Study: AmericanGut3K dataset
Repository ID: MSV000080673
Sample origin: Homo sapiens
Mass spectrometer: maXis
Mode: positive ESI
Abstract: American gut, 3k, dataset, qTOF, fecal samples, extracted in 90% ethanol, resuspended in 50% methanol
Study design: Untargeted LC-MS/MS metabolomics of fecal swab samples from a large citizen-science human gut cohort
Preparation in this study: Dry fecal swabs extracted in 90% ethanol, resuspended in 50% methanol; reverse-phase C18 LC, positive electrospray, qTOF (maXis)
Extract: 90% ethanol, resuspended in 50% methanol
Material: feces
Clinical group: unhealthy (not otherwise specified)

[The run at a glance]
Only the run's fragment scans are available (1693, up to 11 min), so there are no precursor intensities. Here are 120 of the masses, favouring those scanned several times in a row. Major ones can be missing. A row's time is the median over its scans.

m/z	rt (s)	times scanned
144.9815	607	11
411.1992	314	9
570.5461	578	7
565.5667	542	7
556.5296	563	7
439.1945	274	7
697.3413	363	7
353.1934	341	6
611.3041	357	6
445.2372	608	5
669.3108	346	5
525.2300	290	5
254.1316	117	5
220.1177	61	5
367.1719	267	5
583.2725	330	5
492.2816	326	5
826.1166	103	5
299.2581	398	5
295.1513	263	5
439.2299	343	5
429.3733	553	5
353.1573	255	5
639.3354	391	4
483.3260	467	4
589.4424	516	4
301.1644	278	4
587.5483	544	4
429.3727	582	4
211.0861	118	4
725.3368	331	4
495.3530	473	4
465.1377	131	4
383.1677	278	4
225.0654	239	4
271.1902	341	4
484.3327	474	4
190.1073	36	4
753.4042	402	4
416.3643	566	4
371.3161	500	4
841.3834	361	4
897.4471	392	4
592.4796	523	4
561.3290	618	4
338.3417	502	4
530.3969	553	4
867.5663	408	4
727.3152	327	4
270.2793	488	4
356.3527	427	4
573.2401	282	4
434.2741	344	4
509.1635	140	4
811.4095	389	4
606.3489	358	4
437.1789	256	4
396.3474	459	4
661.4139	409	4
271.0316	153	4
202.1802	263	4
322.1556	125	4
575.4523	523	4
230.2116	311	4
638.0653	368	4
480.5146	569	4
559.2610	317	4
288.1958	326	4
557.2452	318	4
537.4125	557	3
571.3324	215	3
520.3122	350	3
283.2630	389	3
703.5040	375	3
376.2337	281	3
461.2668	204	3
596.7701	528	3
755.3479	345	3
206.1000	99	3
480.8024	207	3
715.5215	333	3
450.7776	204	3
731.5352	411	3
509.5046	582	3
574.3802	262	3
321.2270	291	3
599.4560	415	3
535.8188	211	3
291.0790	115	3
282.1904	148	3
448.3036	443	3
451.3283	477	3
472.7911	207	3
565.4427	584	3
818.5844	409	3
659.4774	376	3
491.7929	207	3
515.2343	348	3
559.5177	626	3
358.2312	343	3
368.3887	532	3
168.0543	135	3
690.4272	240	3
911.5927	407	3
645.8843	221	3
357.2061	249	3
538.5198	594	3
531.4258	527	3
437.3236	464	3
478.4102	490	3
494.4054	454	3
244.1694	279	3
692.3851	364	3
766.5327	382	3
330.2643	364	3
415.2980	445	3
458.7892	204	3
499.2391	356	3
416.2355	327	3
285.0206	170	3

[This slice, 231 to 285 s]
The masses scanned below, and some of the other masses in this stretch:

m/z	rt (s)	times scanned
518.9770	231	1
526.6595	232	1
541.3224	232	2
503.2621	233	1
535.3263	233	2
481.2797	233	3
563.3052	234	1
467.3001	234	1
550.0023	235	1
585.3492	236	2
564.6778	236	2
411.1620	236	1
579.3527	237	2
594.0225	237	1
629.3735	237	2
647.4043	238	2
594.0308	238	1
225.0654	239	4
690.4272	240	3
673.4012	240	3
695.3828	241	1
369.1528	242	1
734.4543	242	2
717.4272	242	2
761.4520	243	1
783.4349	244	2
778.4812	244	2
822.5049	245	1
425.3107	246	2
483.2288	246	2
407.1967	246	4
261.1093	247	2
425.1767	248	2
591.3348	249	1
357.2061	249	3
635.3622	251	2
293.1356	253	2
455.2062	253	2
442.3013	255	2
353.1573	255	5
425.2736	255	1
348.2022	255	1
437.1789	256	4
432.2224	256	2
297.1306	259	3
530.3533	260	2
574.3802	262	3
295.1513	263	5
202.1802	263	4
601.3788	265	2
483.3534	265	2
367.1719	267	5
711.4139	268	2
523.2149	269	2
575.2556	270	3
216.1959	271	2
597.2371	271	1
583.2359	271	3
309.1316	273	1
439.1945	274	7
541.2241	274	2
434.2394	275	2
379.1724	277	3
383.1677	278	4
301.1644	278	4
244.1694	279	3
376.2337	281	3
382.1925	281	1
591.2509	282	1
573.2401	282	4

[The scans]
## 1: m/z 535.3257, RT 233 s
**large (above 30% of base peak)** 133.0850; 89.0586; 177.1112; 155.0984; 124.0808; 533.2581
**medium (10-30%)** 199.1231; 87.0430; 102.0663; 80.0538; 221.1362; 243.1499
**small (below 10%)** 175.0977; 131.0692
Low-mass fragments fit 89.0586 C4H9O2+, 87.0430 C4H7O2+. Formula: undetermined. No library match.

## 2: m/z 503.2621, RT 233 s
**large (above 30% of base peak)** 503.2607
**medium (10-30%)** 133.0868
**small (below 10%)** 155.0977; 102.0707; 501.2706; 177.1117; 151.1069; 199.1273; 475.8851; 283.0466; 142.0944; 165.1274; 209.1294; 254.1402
Ion formula probably C26H40NaO8+. This scan alone may not settle the call.

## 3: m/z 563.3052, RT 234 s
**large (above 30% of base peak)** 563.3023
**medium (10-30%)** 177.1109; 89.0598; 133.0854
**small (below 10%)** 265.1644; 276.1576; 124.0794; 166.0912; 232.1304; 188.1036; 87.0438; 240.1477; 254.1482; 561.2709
Ion formula probably C27H47O12+. This scan alone may not settle the call. Estimated probability 0.80.
Candidates for C27H46O12 [M+H]+, with the chance of each: 0.06 O=Cc1ccc(OCCOCCOCCOCCOCCOCCOCCOCCOCCOCCO)cc1; 0.04 COC(=O)Cc1ccc(OCCOCCOCCOCCOCCOCCOCCOCCOCCO)cc1; 0.90 not listed

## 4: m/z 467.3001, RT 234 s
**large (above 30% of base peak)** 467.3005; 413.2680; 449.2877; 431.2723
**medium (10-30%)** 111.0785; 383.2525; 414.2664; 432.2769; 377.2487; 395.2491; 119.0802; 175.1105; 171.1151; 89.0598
Neutral losses: H2O to 449.2877, 3 H2O to 413.2680. Peaks explained: 449.2877 C26H41O6+, 413.2680 C26H37O4+, 377.2487 C26H33O2+. Ion formula probably C26H43O7+.

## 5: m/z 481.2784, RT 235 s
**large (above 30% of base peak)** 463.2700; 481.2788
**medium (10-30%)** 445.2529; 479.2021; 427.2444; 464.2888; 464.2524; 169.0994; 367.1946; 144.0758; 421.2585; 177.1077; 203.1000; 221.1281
Neutral losses: 3 H2O to 427.2444. Ion formula probably C26H41O8+. This scan alone may not settle the call.

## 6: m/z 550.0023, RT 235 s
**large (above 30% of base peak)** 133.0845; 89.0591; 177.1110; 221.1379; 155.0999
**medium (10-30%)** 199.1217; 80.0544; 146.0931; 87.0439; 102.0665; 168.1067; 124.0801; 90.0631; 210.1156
Low-mass fragments fit 89.0591 C4H9O2+, 87.0439 C4H7O2+. Formula: undetermined. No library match.

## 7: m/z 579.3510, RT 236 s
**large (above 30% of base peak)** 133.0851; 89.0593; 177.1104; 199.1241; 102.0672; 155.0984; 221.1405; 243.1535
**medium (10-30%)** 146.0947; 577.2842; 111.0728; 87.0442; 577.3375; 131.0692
Ion formula probably C32H51O9+. This scan alone may not settle the call.

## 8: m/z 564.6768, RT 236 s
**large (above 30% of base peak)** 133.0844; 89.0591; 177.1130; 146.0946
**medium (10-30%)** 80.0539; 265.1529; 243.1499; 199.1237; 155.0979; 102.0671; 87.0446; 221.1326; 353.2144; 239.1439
Low-mass fragments fit 89.0591 C4H9O2+, 87.0446 C4H7O2+. Formula: undetermined. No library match.

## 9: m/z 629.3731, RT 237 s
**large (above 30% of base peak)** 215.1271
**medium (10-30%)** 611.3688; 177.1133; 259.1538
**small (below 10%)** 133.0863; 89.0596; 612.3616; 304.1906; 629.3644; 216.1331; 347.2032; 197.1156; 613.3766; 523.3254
Likely formula C29H56O14 ([M+H]+, ion C29H57O14+). This scan alone may not settle the call. Estimated probability 0.71.
Candidates for C29H56O14 [M+H]+, with the chance of each: 0.35 C#CCOCCOCCOCCOCCOCCOCCOCCOCCOCCOCCOCCOCCOCCO; 0.65 not listed

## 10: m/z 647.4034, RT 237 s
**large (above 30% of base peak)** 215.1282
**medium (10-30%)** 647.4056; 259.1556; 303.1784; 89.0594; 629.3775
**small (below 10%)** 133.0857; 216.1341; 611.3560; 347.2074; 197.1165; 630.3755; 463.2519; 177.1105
Low-mass fragments fit 89.0594 C4H9O2+. Formula candidates: C34H55N4O8+, score 0.09. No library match.

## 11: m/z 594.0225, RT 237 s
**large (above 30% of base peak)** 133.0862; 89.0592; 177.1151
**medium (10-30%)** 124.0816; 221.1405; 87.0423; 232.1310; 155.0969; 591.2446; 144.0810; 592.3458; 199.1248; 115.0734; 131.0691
Low-mass fragments fit 144.0810 C10H10N+, 133.0862 C6H13O3+, 89.0592 C4H9O2+. Formula: undetermined. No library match.

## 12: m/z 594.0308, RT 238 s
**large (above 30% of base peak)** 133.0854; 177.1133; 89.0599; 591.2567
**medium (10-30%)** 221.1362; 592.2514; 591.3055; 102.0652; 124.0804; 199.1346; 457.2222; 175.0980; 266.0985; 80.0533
Low-mass fragments fit 102.0652 C3H8N3O+, 89.0599 C4H9O2+. Formula: undetermined. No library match.

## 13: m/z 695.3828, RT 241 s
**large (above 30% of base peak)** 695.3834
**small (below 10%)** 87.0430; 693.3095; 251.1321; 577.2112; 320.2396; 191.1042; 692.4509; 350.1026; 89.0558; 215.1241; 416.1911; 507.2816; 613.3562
Composition C31H60NaO15+; not identified further. Another ion of the same compound would help confirm this.

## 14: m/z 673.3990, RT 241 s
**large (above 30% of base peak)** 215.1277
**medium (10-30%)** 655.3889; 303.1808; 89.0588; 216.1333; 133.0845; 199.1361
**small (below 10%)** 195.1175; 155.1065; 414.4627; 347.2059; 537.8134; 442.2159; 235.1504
Neutral losses: H2O to 655.3889. Ion formula probably C31H61O15+. This scan alone may not settle the call. Estimated probability 0.81.
Candidates for C31H60O15 [M+H]+, with the chance of each: 0.10 C#CCOCCOCCOCCOCCOCCOCCOCCOCCOCCOCCOCCOCCOCCOCCO; 0.90 not listed

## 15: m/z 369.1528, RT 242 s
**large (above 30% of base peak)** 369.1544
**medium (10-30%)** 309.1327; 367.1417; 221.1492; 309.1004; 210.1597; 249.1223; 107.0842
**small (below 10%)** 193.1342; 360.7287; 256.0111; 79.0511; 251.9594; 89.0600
Low-mass fragments fit 89.0600 C4H9O2+. Formula: undetermined. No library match.

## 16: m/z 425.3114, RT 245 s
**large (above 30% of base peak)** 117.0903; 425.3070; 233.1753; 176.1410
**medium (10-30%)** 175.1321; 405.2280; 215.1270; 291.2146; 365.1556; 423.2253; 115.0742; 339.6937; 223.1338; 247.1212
Fragments: 233.1753 C12H25O4+, 175.1321 C9H19O3+, 117.0903 C6H13O2+. Tentatively PPG (7), CC(O)COC(C)COC(C)COC(C)COC(C)COC(C)COC(C)CO (C21H44O8, [M+H]+). Estimated probability 0.60. Class: Organooxygen compounds.
Candidates for C21H44O8 [M+H]+, with the chance of each: 0.60 PPG (7), CC(O)COC(C)COC(C)COC(C)COC(C)COC(C)COC(C)CO; 0.09 CC(O)COCC(C)OCC(C)OCC(C)OCC(C)OCC(C)OCC(C)O; 0.31 not listed

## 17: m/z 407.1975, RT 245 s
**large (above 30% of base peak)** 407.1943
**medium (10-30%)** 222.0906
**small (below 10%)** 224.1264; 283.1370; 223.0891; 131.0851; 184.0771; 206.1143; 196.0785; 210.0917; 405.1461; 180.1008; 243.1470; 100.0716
Assigned product ions: 224.1264 C12H18NO3+, 222.0906 C15H12NO+, 210.0917 C14H12NO+, 131.0851 C10H11+. Tentatively Carvedilol, COc1ccccc1OCCNCC(O)COc1cccc2[nH]c3ccccc3c12 (C24H26N2O4, [M+H]+).

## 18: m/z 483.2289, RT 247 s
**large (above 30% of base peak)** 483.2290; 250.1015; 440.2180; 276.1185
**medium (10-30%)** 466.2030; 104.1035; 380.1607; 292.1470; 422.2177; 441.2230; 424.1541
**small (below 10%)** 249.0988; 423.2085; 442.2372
Neutral losses: NH3 to 466.2030, C3H9N to 424.1541, C2H4O2 to 423.2085. Tentatively CC(C)c1c(C(N)=O)c(-c2ccccc2)c(-c2ccc(F)cc2)n1CCC(O)CC(O)CC(=O)O (C27H31FN2O5, [M+H]+). Estimated probability 0.65. Class: Pyrroles. This scan alone may not settle the call.
Candidates, with the chance of each: 0.65 CC(C)c1c(C(N)=O)c(-c2ccccc2)c(-c2ccc(F)cc2)n1CCC(O)CC(O)CC(=O)O as [M+H]+; 0.03 CC(C)n1c(CCC(O)CC(O)CC(=O)O)c(-c2ccc(F)cc2)c(-c2ccccc2)c1C(N)=O as [M+H]+; 0.03 CC(C)c1c(C(=O)O)c(-c2ccccc2)c(-c2ccc(F)cc2)n1CCC1CC(O)CC(=O)O1 as [M+NH4]+; 0.29 not listed

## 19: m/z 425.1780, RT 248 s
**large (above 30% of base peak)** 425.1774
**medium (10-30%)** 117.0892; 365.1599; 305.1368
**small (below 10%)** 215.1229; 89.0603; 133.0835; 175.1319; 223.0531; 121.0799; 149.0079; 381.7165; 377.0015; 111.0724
Assigned ions: 365.1599 C19H25O7+, 175.1319 C9H19O3+, 149.0079 C4H5O6+, 89.0603 C4H9O2+. Ion formula probably C19H30NaO9+.

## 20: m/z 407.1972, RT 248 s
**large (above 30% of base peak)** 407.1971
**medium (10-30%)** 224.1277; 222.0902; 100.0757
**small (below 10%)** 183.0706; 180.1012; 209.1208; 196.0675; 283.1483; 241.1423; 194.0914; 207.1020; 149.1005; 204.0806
Assigned ions: 283.1483 C22H19+, 241.1423 C13H21O4+, 224.1277 C12H18NO3+, 222.0902 C15H12NO+, 180.1012 C10H14NO2+, 100.0757 C5H10NO+. Tentatively Carvedilol, COc1ccccc1OCCNCC(O)COc1cccc2[nH]c3ccccc3c12 (C24H26N2O4, [M+H]+). Estimated probability 0.58. Class: Indoles and derivatives.
Candidates for C24H26N2O4 [M+H]+, with the chance of each: 0.58 Carvedilol, COc1ccccc1OCCNCC(O)COc1cccc2[nH]c3ccccc3c12; 0.08 COc1ccccc1OCCNCC(O)COc1ccc2c(c1)[nH]c1ccccc12; 0.05 COc1ccccc1OCCNCC(O)COc1ccc2[nH]c3ccccc3c2c1; 0.04 COc1ccccc1OCC(O)CNCCOc1cccc2[nH]c3ccccc3c12; 0.03 COc1ccccc1OCCNCC(O)COc1cccc2c1[nH]c1ccccc12; 0.22 not listed

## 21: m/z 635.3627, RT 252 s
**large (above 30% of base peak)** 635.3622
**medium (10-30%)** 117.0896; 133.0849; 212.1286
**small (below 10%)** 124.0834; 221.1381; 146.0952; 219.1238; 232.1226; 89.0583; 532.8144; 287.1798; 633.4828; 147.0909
Ion formula probably C29H56NaO13+. Another ion of the same compound would help confirm this.

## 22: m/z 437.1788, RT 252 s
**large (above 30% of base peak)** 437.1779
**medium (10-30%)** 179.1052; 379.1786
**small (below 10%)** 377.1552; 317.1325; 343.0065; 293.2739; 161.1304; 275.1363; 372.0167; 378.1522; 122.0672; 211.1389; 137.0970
Neutral losses: C2H4O2 to 377.1552. Ion formula probably C20H30NaO9+. This scan alone may not settle the call.

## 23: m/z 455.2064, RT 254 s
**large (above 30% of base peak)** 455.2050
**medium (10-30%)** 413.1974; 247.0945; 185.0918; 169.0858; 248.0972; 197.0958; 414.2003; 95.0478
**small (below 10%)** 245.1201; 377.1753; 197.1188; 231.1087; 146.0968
Ion formula probably C26H31O7+. This scan alone may not settle the call.

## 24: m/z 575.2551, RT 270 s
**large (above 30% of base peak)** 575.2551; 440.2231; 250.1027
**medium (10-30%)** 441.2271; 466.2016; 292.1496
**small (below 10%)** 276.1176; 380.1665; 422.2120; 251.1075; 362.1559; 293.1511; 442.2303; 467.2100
Fragment formulas: 292.1496 C20H19FN+, 250.1027 C17H13FN+. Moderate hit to para-Hydroxyatorvastatin, CC(C)c1c(C(=O)Nc2ccc(O)cc2)c(-c2ccccc2)c(-c2ccc(F)cc2)n1CCC(O)CC(O)CC(=O)O; C33H35FN2O6 as [M+H]+. The formula is firmer than the structure. The isomer ortho-Hydroxyatorvastatin (CC(C)c1c(C(=O)Nc2ccccc2O)c(-c2ccccc2)c(-c2ccc(F)cc2)n1CCC(O)CC(O)CC(=O)O) fits about as well.

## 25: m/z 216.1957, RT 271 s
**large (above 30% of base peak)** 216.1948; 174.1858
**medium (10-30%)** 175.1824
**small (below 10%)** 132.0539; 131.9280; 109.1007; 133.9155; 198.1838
Fragments: 198.1838 C12H24NO+, 174.1858 C10H24NO+, 109.1007 C8H13+. Composition C12H26NO2+; not identified further. Estimated probability 0.98.

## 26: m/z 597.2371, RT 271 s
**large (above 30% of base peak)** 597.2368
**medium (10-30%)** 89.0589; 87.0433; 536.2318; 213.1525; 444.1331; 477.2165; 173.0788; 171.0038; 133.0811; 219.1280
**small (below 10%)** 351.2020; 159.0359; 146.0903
Appears at about the same time as scan 24, and the two masses fit one molecule, C33H35FN2O6, as [M+H]+ there and [M+Na]+ here. [M+Na]+ of C33H35FN2O6, probably para-Hydroxyatorvastatin, CC(C)c1c(C(=O)Nc2ccc(O)cc2)c(-c2ccccc2)c(-c2ccc(F)cc2)n1CCC(O)CC(O)CC(=O)O. Estimated probability 0.78. Class: Pyrroles. Another ion of the same compound would help confirm this.

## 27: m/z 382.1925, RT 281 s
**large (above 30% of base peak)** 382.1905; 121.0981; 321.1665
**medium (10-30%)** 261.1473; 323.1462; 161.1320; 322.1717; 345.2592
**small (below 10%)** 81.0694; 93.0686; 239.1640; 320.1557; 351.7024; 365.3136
Ion formula probably C18H30NaO7+. What was isolated is the M+1 isotope of that ion. Estimated probability 0.71.

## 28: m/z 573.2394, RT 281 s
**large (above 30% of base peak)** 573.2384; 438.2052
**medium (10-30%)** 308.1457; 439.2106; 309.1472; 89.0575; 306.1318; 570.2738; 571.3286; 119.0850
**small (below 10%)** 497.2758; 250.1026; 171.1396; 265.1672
Ion formula probably C33H34FN2O6+. Estimated probability 0.70. Class: Pyrroles. This scan alone may not settle the call.

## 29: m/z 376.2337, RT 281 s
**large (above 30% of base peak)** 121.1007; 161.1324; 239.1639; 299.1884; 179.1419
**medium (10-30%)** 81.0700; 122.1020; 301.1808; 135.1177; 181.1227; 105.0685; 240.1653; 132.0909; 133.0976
Likely formula C18H30O7 ([M+NH4]+, ion C18H34NO7+). This scan alone may not settle the call. Estimated probability 0.89.

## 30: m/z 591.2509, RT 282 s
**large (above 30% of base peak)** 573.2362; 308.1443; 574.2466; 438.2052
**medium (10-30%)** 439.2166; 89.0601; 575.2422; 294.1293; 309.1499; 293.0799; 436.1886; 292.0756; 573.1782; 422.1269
Likely formula C33H35FN2O7 ([M+H]+, ion C33H36FN2O7+). This scan alone may not settle the call. Estimated probability 0.71.

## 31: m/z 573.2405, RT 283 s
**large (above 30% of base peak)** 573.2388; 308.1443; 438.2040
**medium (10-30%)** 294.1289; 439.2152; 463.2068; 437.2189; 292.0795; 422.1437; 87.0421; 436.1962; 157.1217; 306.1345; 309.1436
Elutes with scan 30, and the two masses fit one molecule, C33H35FN2O7, as [M+H]+ there and [M+H-H2O]+ here. Going by this scan only: Ion formula probably C30H38FN2O6S+. This scan alone may not settle the call. Estimated probability 0.71.
Candidates for C30H37FN2O6S [M+H]+, with the chance of each: 0.27 CC(C)c1c(S(=O)(=O)N2CCCC2)c(-c2ccccc2)c(-c2ccc(F)cc2)n1CCC(O)CC(O)CC(=O)O; 0.73 not listed

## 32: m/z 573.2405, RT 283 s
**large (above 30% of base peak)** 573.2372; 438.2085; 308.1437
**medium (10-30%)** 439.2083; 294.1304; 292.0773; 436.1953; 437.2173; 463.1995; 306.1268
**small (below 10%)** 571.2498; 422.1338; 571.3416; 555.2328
Comes out with scan 30, and together they fit one molecule, C33H35FN2O7, as [M+H]+ there and [M+H-H2O]+ here. So this ion is probably C33H34FN2O6+.

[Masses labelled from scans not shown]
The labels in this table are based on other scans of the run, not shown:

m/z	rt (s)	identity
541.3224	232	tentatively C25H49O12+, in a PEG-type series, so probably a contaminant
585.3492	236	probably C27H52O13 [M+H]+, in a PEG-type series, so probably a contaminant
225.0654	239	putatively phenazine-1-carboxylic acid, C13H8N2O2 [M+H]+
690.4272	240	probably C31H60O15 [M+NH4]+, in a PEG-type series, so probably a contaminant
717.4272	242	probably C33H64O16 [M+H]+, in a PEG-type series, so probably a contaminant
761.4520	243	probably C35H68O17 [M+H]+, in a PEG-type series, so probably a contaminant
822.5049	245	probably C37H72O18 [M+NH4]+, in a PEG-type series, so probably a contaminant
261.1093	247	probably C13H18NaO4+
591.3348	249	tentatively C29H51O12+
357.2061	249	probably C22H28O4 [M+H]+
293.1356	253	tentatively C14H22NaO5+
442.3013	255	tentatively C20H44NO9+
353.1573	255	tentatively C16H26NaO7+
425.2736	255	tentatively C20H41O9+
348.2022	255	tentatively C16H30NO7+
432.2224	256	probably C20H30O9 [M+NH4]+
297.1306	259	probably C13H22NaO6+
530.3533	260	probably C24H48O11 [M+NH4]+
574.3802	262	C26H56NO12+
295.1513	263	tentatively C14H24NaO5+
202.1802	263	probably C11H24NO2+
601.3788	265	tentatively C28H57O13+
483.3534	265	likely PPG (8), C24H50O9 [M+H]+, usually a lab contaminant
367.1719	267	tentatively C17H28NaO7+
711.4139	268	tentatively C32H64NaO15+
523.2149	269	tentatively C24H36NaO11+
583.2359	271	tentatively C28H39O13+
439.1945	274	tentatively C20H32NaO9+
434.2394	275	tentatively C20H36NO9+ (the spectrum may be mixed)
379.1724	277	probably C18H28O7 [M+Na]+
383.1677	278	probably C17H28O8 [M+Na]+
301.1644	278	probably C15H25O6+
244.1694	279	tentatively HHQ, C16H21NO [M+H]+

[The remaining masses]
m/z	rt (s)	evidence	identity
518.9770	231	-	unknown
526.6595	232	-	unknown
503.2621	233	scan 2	tentatively C26H40NaO8+
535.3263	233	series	likely a PEG-type polymer or detergent, in a series 44.026 Da apart in neutral mass
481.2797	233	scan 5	tentatively C26H41O8+
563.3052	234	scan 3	tentatively C27H47O12+
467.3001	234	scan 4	tentatively C26H43O7+
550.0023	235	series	likely a PEG-type polymer or detergent, in a series 44.026 Da apart in neutral mass
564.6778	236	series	likely a PEG-type polymer or detergent, in a series 44.026 Da apart in neutral mass
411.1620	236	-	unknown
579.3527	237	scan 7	tentatively C32H51O9+, in a PEG-type series, so probably a contaminant
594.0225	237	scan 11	unknown
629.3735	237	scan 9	probably C29H56O14 [M+H]+, in a PEG-type series, so probably a contaminant
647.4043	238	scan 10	unknown
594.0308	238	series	likely a PEG-type polymer or detergent, in a series 44.026 Da apart in neutral mass
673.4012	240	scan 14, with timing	probably [M+H]+ of the molecule that gives 690.4272 (C31H60O15), in a PEG-type series, so probably a contaminant
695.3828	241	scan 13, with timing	probably [M+Na]+ of the molecule that gives 690.4272 (C31H60O15), in a PEG-type series, so probably a contaminant
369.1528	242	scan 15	unknown
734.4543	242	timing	probably [M+NH4]+ of the molecule that gives 717.4272 (C33H64O16), in a PEG-type series, so probably a contaminant
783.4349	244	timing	probably [M+Na]+ of the molecule that gives 761.4520 (C35H68O17), in a PEG-type series, so probably a contaminant
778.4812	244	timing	probably [M+NH4]+ of the molecule that gives 761.4520 (C35H68O17), in a PEG-type series, so probably a contaminant
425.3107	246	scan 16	tentatively PPG (7), C21H44O8 [M+H]+, usually a lab contaminant
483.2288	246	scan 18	tentatively CC(C)c1c(C(N)=O)c(-c2ccccc2)c(-c2ccc(F)cc2)n1CCC(O)CC(O)CC(=O)O, C27H31FN2O5 [M+H]+
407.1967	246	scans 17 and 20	tentatively Carvedilol, C24H26N2O4 [M+H]+
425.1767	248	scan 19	tentatively C19H30NaO9+
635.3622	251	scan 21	tentatively C29H56NaO13+
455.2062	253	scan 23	tentatively C26H31O7+
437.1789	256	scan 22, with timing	probably [M+Na]+ of the molecule that gives 432.2224 (C20H30O9)
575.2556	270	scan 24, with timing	probably [M+H]+ of the molecule that gives 597.2371 (likely para-Hydroxyatorvastatin)
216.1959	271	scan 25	C12H26NO2+
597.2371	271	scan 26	likely para-Hydroxyatorvastatin, C33H35FN2O6 [M+Na]+
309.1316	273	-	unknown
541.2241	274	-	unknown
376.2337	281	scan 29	probably C18H30O7 [M+NH4]+
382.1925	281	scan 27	perhaps an isotope peak of C18H30NaO7+
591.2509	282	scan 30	probably C33H35FN2O7 [M+H]+
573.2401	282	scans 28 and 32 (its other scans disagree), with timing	probably [M+H-H2O]+ of the molecule that gives 591.2509 (C33H35FN2O7)

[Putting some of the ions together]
- At 240 s, 3 masses probably come from one molecule, C31H60O15, in a PEG-type series, so probably a contaminant: 690.4272 [M+NH4]+, 673.4012 [M+H]+ and 695.3828 [M+Na]+.
- At 242 s, 2 masses probably come from one molecule, C33H64O16, in a PEG-type series, so probably a contaminant: 717.4272 [M+H]+ and 734.4543 [M+NH4]+.
- At 243 s, 3 masses probably come from one molecule, C35H68O17, in a PEG-type series, so probably a contaminant: 761.4520 [M+H]+, 783.4349 [M+Na]+ and 778.4812 [M+NH4]+.
- At 256 s, 2 masses probably come from one molecule, C20H30O9: 432.2224 [M+NH4]+ and 437.1789 [M+Na]+.
- At 271 s, 2 masses probably come from one molecule, likely para-Hydroxyatorvastatin (C33H35FN2O6): 597.2371 [M+Na]+ and 575.2556 [M+H]+.
- At 282 s, 2 masses probably come from one molecule, C33H35FN2O7: 591.2509 [M+H]+ and 573.2401 [M+H-H2O]+.